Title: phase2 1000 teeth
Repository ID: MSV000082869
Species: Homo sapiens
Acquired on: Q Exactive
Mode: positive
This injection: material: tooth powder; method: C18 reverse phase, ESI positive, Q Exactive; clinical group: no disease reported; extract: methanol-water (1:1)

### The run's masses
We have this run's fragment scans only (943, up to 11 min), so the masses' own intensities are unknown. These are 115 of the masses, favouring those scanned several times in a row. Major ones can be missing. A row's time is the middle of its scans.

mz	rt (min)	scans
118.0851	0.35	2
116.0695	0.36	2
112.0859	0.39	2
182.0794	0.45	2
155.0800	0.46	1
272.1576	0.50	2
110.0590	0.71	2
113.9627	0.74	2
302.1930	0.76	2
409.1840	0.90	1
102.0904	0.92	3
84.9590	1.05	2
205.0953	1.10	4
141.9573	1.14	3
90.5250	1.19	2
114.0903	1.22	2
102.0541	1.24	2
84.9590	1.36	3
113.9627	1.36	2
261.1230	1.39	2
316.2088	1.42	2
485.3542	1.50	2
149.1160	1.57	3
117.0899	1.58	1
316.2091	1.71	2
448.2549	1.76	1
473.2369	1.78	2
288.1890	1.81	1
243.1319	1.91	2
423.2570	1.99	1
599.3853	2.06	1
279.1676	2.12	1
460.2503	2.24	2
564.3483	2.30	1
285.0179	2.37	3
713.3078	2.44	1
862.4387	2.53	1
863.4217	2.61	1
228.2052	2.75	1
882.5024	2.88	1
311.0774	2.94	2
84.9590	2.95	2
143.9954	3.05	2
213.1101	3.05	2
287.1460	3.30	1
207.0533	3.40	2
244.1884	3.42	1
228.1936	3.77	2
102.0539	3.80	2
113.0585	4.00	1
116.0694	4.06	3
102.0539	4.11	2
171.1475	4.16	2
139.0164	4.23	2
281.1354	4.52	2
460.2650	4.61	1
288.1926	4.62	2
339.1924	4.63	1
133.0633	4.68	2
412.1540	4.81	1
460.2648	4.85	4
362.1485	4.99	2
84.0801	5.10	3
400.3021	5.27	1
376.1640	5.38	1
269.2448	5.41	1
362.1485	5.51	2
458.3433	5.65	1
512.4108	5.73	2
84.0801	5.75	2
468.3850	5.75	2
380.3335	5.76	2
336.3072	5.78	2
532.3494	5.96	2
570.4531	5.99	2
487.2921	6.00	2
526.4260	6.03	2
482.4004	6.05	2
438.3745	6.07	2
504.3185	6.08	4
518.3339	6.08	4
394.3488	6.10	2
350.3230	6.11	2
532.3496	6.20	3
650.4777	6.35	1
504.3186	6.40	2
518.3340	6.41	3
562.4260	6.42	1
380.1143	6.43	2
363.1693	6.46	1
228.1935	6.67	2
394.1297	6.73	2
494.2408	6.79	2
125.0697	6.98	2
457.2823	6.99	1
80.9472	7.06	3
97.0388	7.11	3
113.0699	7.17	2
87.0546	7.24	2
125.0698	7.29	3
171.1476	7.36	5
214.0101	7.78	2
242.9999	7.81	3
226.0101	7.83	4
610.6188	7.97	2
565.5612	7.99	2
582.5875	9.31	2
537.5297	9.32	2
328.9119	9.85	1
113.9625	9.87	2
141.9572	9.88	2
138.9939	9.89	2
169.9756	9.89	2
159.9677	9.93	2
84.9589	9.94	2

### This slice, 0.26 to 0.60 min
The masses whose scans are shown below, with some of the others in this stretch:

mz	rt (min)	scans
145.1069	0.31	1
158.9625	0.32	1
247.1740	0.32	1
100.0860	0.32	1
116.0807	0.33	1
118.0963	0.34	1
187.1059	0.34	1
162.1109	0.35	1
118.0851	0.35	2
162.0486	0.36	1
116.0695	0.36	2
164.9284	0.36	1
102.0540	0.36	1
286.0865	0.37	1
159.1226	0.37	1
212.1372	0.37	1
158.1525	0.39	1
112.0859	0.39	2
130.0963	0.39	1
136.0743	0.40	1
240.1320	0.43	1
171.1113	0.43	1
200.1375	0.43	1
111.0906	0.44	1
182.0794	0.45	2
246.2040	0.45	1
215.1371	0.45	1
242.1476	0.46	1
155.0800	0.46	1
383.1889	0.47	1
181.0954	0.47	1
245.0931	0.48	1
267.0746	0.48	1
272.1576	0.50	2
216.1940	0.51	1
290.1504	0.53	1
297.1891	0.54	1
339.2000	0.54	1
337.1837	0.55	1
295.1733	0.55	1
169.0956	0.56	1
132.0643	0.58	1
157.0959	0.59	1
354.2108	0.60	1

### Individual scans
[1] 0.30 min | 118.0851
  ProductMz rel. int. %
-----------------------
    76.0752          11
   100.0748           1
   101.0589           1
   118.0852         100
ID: Ion formula C5H12NO2+; adduct and structure open. (p = 1.00).
Peak assignments:
76.0752: C3H10NO+ (loss of C2H2O)
100.0748: C5H10NO+ (loss of H2O)
101.0589: C5H9O2+ (loss of NH3)
118.0852: C5H12NO2+ precursor

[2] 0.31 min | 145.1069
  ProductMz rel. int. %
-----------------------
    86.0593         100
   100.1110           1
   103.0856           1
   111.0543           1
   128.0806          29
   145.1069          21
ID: Likely 4-guanidinobutanamide, NC(=O)CCCN=C(N)N (C5H12N4O, [M+H]+). (p = 0.86). Class: Carboxylic acids and derivatives.
Peak assignments:
86.0593: C4H8NO+ (piece *CCCC(N)=O)
128.0806: C5H10N3O+ (loss of NH3)
145.1069: C5H13N4O+ precursor
Chance of each structure for C5H12N4O [M+H]+:
4-guanidinobutanamide, NC(=O)CCCN=C(N)N, p=86%
4-(hydrazinylmethylideneamino)butanamide, NN=CNCCCC(N)=O, p=4%
something else, p=10%

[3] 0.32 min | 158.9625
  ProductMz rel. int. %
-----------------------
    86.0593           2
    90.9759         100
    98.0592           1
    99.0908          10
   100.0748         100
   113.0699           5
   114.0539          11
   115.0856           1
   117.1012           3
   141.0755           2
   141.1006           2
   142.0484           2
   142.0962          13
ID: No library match. No formula scored well.

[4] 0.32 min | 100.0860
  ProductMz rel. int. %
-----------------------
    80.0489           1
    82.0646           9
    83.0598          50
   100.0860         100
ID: Ion C4H10N3+, likely [M+H]+ of C4H9N3; structure open. (p = 0.92).
Peak assignments:
83.0598: C4H7N2+ (loss of NH3)
100.0860: C4H10N3+ precursor

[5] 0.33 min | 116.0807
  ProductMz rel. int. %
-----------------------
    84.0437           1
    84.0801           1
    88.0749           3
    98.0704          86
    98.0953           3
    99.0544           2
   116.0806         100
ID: Ion C4H10N3O+, likely [M+H]+ of C4H9N3O; structure open. (p = 0.96).
Peak assignments:
98.0704: C4H8N3+ (loss of H2O)
116.0806: C4H10N3O+ precursor

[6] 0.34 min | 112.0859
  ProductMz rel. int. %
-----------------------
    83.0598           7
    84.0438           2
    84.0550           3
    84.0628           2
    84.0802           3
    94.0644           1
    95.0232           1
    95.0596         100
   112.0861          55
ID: Ion formula C5H10N3+; adduct and structure open. (p = 1.00). Class: Organonitrogen compounds.
Peak assignments:
83.0598: C4H7N2+ (loss of CH3N)
95.0596: C5H7N2+ (loss of NH3)
112.0861: C5H10N3+ precursor

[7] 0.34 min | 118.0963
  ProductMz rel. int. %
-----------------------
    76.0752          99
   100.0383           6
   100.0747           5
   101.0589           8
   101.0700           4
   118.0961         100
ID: Ion C4H12N3O+, likely [M+H]+ of C4H11N3O; structure open. (p = 0.98).
Peak assignments:
76.0752: C3H10NO+ (loss of CH2N2)
101.0700: C4H9N2O+ (loss of NH3)
118.0961: C4H12N3O+ precursor
Chance of each structure for C4H11N3O [M+H]+:
2-(3-hydroxypropyl)guanidine, N=C(N)NCCCO, p=13%
1-(2-hydroxyethyl)-1-methylguanidine, CN(CCO)C(=N)N, p=12%
something else, p=75%

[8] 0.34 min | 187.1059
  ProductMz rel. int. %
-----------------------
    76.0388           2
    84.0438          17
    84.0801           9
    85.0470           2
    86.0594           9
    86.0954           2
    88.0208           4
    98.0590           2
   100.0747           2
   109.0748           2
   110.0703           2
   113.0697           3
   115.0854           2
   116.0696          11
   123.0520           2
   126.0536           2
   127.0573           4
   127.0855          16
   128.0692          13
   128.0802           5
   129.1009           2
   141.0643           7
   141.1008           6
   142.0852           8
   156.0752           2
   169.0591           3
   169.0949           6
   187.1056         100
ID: Ion C8H15N2O3+, likely [M+H]+ of C8H14N2O3; structure open. (p = 0.75).
Peak assignments:
76.0388: C2H6NO2+
84.0438: C4H6NO+
84.0801: C5H10N+
86.0594: C4H8NO+
86.0954: C5H12N+
98.0590: C5H8NO+ (loss of C3H7NO2)
100.0747: C5H10NO+ (loss of C3H5NO2)
109.0748: C6H9N2+ (loss of C2H6O3)
113.0697: C5H9N2O+ (loss of C3H6O2)
115.0854: C5H11N2O+ (loss of C3H4O2)
116.0696: C5H10NO2+ (loss of C3H5NO)
126.0536: C6H8NO2+ (loss of C2H7NO)
127.0855: C6H11N2O+ (loss of C2H4O2)
128.0692: C6H10NO2+ (loss of C2H5NO)
129.1009: C6H13N2O+ (loss of C2H2O2)
141.0643: C6H9N2O2+ (loss of C2H6O)
141.1008: C7H13N2O+ (loss of CH2O2)
142.0852: C7H12NO2+ (loss of CH3NO)
169.0949: C8H13N2O2+ (loss of H2O)
187.1056: C8H15N2O3+ precursor

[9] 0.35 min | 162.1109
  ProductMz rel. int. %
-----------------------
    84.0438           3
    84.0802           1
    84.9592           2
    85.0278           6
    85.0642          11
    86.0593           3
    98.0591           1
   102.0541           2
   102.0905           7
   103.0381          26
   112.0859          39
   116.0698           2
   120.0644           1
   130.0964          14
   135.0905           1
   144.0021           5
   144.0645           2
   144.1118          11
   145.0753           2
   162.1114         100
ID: Ion formula C7H16NO3+; adduct and structure open.

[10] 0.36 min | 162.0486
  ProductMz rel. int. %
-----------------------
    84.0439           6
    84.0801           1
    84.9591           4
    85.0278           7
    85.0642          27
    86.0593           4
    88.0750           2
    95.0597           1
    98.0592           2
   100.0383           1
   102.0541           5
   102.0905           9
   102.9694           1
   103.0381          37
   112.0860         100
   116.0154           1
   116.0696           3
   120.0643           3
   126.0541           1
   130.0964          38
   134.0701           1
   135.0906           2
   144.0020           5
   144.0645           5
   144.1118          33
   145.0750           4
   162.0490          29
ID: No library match. No formula scored well.

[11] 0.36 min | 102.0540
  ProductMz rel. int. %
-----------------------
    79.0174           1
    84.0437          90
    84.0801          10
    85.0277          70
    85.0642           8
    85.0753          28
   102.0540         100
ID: Ion C4H8NO2+, likely [M+H]+ of C4H7NO2; structure open. (p = 0.92).
Peak assignments:
84.0437: C4H6NO+ (loss of H2O)
85.0277: C4H5O2+ (loss of NH3)
102.0540: C4H8NO2+ precursor
Chance of each structure:
4-aminobut-2-enoic acid, NCC=CC(=O)O as [M+H]+, p=7%
.gamma.-Amino-.beta.-hydroxybutyric acid, NCC(O)CC(=O)O as [M+H-H2O]+, p=6%
2-aminocyclopropane-1-carboxylic acid, NC1CC1C(=O)O as [M+H]+, p=4%
something else, p=83%

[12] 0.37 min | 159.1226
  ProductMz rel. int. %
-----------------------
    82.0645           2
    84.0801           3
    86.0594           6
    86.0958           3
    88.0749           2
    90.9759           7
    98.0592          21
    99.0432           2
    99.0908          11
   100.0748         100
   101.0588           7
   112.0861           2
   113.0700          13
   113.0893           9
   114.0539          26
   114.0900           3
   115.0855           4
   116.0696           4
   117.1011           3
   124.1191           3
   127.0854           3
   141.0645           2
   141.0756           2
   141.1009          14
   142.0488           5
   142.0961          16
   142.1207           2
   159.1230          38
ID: Ion C6H15N4O+, likely [M+H]+ of C6H14N4O; structure open. (p = 0.94).
Peak assignments:
86.0594: C4H8NO+ (loss of C2H7N3)
98.0592: C5H8NO+ (loss of CH7N3)
99.0908: C5H11N2+ (loss of CH4N2O)
100.0748: C5H10NO+ (loss of CH5N3)
113.0700: C5H9N2O+ (loss of CH6N2)
142.0961: C6H12N3O+ (loss of NH3)
159.1230: C6H15N4O+ precursor

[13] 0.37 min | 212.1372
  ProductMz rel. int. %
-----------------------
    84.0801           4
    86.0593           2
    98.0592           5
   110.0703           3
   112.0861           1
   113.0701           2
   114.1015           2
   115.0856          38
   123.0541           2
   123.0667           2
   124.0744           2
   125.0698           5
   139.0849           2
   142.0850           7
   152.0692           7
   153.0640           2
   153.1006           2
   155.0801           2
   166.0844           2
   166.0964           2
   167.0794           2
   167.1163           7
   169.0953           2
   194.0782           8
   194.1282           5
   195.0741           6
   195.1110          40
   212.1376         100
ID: Ion formula C10H18N3O2+; adduct and structure open. (p = 0.99).
Peak assignments:
84.0801: C5H10N+
86.0593: C4H8NO+
98.0592: C5H8NO+
110.0703: C5H8N3+
113.0701: C5H9N2O+ (loss of C5H9NO)
114.1015: C5H12N3+ (loss of C5H6O2)
115.0856: C5H11N2O+ (loss of C5H7NO)
123.0541: C6H7N2O+ (loss of C4H11NO)
124.0744: C7H10NO+ (loss of C3H8N2O)
125.0698: C6H9N2O+ (loss of C4H9NO)
139.0849: C7H11N2O+ (loss of C3H7NO)
142.0850: C7H12NO2+ (loss of C3H6N2)
152.0692: C8H10NO2+ (loss of C2H8N2)
153.0640: C7H9N2O2+ (loss of C3H9N)
153.1006: C8H13N2O+ (loss of C2H5NO)
155.0801: C7H11N2O2+ (loss of C3H7N)
166.0844: C9H12NO2+ (loss of CH6N2)
166.0964: C8H12N3O+ (loss of C2H6O)
167.0794: C8H11N2O2+ (loss of C2H7N)
167.1163: C9H15N2O+ (loss of CH3NO)
169.0953: C8H13N2O2+ (loss of C2H5N)
195.1110: C10H15N2O2+ (loss of NH3)
212.1376: C10H18N3O2+ precursor

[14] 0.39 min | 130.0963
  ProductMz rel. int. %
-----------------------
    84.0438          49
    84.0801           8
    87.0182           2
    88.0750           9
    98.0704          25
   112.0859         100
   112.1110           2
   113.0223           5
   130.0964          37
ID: Ion formula C5H12N3O+; adduct and structure open. (p = 1.00).
Peak assignments:
84.0438: C4H6NO+ (loss of CH6N2)
88.0750: C4H10NO+ (loss of CH2N2)
98.0704: C4H8N3+ (loss of CH4O)
112.0859: C5H10N3+ (loss of H2O)
130.0964: C5H12N3O+ precursor

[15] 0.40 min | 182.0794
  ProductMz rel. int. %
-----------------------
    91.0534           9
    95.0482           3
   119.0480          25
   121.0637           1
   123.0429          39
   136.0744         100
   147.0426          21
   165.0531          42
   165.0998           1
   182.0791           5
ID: Tyrosine, C9H11NO3, [M+H]+, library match (level 2). SMILES NC(Cc1ccc(O)cc1)C(=O)O. Compound class: Organic acids and derivatives > Carboxylic acids and derivatives.
Peak assignments:
91.0534: C7H7+ (loss of C2H5NO3)
95.0482: C6H7O+ (loss of C3H5NO2)
119.0480: C8H7O+ (loss of CH5NO2)
121.0637: C8H9O+ (loss of CH3NO2)
123.0429: C7H7O2+ (loss of C2H5NO)
136.0744: C8H10NO+ (loss of CH2O2)
147.0426: C9H7O2+ (loss of H2O + NH3)
165.0531: C9H9O3+ (loss of NH3)
182.0791: C9H12NO3+ precursor

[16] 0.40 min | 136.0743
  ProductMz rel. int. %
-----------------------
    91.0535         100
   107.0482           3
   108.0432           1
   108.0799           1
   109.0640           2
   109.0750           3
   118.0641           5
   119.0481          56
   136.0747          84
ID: Ion formula C8H10NO+; adduct and structure open. May be an in-source fragment. (p = 1.00).
Peak assignments:
91.0535: C7H7+ (loss of CH3NO)
118.0641: C8H8N+ (loss of H2O)
119.0481: C8H7O+ (loss of NH3)
136.0747: C8H10NO+ precursor

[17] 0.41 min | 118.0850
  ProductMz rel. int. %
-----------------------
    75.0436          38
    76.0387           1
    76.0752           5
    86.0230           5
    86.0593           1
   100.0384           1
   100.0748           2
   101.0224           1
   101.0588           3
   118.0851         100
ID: Ion formula C5H12NO2+; adduct and structure open. (p = 1.00).
Peak assignments:
75.0436: C3H7O2+ (loss of C2H5N)
76.0752: C3H10NO+ (loss of C2H2O)
100.0748: C5H10NO+ (loss of H2O)
101.0588: C5H9O2+ (loss of NH3)
118.0851: C5H12NO2+ precursor

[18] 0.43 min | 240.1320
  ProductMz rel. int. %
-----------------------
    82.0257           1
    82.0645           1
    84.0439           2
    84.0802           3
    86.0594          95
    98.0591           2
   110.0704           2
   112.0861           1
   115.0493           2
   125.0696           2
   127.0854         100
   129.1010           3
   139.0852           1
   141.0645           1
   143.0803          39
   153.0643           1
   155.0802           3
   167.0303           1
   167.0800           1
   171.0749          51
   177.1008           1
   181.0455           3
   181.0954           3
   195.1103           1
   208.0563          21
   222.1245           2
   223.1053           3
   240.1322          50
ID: Ion formula C11H18N3O3+; adduct and structure open. (p = 0.97). Class: Carboxylic acids and derivatives.
Peak assignments:
86.0594: C4H8NO+
127.0854: C6H11N2O+
143.0803: C6H11N2O2+ (loss of C5H7NO)
171.0749: C7H11N2O3+ (loss of C4H7N)
240.1322: C11H18N3O3+ precursor

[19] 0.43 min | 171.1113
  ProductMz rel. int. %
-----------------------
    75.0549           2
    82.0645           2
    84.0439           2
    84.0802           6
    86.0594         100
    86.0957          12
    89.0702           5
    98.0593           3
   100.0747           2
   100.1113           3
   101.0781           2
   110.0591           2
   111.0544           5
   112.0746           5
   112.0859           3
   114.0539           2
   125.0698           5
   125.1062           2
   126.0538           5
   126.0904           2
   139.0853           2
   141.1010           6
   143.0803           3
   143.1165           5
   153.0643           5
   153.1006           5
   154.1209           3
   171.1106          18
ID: Ion formula C8H15N2O2+; adduct and structure open. (p = 0.98).
Peak assignments:
84.0802: C5H10N+ (loss of C3H5NO2)
86.0594: C4H8NO+ (loss of C4H7NO)
86.0957: C5H12N+ (loss of C3H3NO2)
89.0702: C3H9N2O+ (loss of C5H6O)
111.0544: C5H7N2O+ (loss of C3H8O)
112.0746: C6H10NO+ (loss of C2H5NO)
125.0698: C6H9N2O+ (loss of C2H6O)
126.0538: C6H8NO2+ (loss of C2H7N)
141.1010: C7H13N2O+ (loss of CH2O)
143.1165: C7H15N2O+ (loss of CO)
153.1006: C8H13N2O+ (loss of H2O)
171.1106: C8H15N2O2+ precursor

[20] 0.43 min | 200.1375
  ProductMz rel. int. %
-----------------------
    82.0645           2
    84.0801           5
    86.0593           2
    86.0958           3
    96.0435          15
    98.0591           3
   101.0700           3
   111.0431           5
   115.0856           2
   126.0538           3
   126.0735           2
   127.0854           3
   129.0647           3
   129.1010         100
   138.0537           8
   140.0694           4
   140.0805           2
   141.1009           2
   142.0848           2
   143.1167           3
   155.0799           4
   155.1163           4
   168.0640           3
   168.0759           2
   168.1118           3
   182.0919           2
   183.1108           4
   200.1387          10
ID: Ion C9H18N3O2+, likely [M+H]+ of C9H17N3O2; structure open. (p = 0.82).
Peak assignments:
84.0801: C5H10N+
96.0435: C5H6NO+
111.0431: C6H7O2+ (loss of C3H11N3)
129.1010: C6H13N2O+ (loss of C3H5NO)
140.0694: C7H10NO2+ (loss of C2H8N2)
155.0799: C7H11N2O2+ (loss of C2H7N)
183.1108: C9H15N2O2+ (loss of NH3)
200.1387: C9H18N3O2+ precursor

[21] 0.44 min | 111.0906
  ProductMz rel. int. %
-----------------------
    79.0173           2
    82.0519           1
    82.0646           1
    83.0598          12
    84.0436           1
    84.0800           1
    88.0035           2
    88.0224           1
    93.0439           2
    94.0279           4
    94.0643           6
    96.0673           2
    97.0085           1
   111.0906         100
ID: Ion formula C6H11N2+; adduct and structure open. (p = 1.00).
Peak assignments:
82.0646: C5H8N+ (loss of CH3N)
83.0598: C4H7N2+ (loss of C2H4)
84.0800: C5H10N+ (loss of HCN)
94.0643: C6H8N+ (loss of NH3)
111.0906: C6H11N2+ precursor

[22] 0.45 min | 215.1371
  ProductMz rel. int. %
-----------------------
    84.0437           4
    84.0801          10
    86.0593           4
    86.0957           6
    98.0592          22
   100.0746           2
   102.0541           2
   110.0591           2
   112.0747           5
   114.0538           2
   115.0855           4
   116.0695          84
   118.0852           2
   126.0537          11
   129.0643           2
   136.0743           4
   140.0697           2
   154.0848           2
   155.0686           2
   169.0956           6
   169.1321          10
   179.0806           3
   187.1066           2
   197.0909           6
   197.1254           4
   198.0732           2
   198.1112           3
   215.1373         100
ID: Ion C10H19N2O3+, likely [M+H]+ of C10H18N2O3; structure open. (p = 0.97). Class: Carboxylic acids and derivatives.
Peak assignments:
84.0437: C4H6NO+
84.0801: C5H10N+
86.0593: C4H8NO+
86.0957: C5H12N+
98.0592: C5H8NO+
112.0747: C6H10NO+
115.0855: C5H11N2O+
116.0695: C5H10NO2+ (loss of C5H9NO)
126.0537: C6H8NO2+ (loss of C4H11NO)
136.0743: C8H10NO+
169.0956: C8H13N2O2+ (loss of C2H6O)
169.1321: C9H17N2O+ (loss of CH2O2)
215.1373: C10H19N2O3+ precursor

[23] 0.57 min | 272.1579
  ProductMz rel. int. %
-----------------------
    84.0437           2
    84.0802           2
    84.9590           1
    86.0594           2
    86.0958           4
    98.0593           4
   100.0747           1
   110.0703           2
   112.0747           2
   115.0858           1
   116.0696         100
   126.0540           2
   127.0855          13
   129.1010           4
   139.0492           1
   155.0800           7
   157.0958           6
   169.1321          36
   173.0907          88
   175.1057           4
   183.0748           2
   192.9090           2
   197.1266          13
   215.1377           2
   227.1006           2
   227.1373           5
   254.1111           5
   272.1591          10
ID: Ion C12H22N3O4+, likely [M+H]+ of C12H21N3O4; structure open. (p = 1.00).
Peak assignments:
86.0958: C5H12N+
116.0696: C5H10NO2+
127.0855: C6H11N2O+
129.1010: C6H13N2O+
155.0800: C7H11N2O2+
157.0958: C7H13N2O2+
169.1321: C9H17N2O+
173.0907: C7H13N2O3+ (loss of C5H9NO)
175.1057: C7H15N2O3+ (loss of C5H7NO)
197.1266: C10H17N2O2+ (loss of C2H5NO2)
227.1373: C11H19N2O3+ (loss of CH3NO)
272.1591: C12H22N3O4+ precursor
Chance of each structure for C12H21N3O4 [M+H]+:
Val-Gly-Pro, CC(C)C(N)C(=O)NCC(=O)N1CCCC1C(=O)O, p=26%
something else, p=74%

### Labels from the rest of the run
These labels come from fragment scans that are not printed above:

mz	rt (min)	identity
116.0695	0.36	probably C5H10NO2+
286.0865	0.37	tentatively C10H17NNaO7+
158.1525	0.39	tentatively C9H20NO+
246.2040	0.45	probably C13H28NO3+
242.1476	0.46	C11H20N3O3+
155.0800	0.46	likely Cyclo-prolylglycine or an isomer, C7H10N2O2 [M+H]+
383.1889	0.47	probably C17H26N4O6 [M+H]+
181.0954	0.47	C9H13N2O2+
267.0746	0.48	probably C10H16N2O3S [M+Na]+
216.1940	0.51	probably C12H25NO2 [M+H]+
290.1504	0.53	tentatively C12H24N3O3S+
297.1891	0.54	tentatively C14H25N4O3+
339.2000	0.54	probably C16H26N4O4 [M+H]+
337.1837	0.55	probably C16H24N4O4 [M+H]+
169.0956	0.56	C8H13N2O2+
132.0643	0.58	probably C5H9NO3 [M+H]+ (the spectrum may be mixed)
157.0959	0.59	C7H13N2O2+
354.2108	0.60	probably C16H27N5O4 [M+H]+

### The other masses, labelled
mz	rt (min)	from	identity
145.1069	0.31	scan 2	likely 4-guanidinobutanamide, C5H12N4O [M+H]+
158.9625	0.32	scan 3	no label
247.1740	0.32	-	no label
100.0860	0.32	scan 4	probably C4H9N3 [M+H]+
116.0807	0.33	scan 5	probably C4H9N3O [M+H]+
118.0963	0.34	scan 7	probably C4H11N3O [M+H]+
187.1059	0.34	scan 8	probably C8H14N2O3 [M+H]+
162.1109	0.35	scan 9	probably C7H16NO3+
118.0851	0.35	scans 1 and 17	C5H12NO2+
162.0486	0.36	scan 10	no label
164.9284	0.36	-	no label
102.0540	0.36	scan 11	probably C4H7NO2 [M+H]+
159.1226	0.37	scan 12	probably C6H14N4O [M+H]+
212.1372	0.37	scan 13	C10H18N3O2+
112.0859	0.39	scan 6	C5H10N3+
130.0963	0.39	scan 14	C5H12N3O+
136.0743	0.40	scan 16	C8H10NO+
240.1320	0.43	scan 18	C11H18N3O3+
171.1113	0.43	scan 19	C8H15N2O2+
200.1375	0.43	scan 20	probably C9H17N3O2 [M+H]+
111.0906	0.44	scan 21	C6H11N2+
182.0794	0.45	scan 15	putatively Tyrosine, C9H11NO3 [M+H]+
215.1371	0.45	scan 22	probably C10H18N2O3 [M+H]+
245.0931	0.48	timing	probably [M+H]+ of the molecule that gives 267.0746 (C10H16N2O3S)
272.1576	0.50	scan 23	probably C12H21N3O4 [M+H]+
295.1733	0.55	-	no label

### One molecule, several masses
- At 0.48 min, 2 masses probably come from one molecule, C10H16N2O3S: 267.0746 [M+Na]+ and 245.0931 [M+H]+.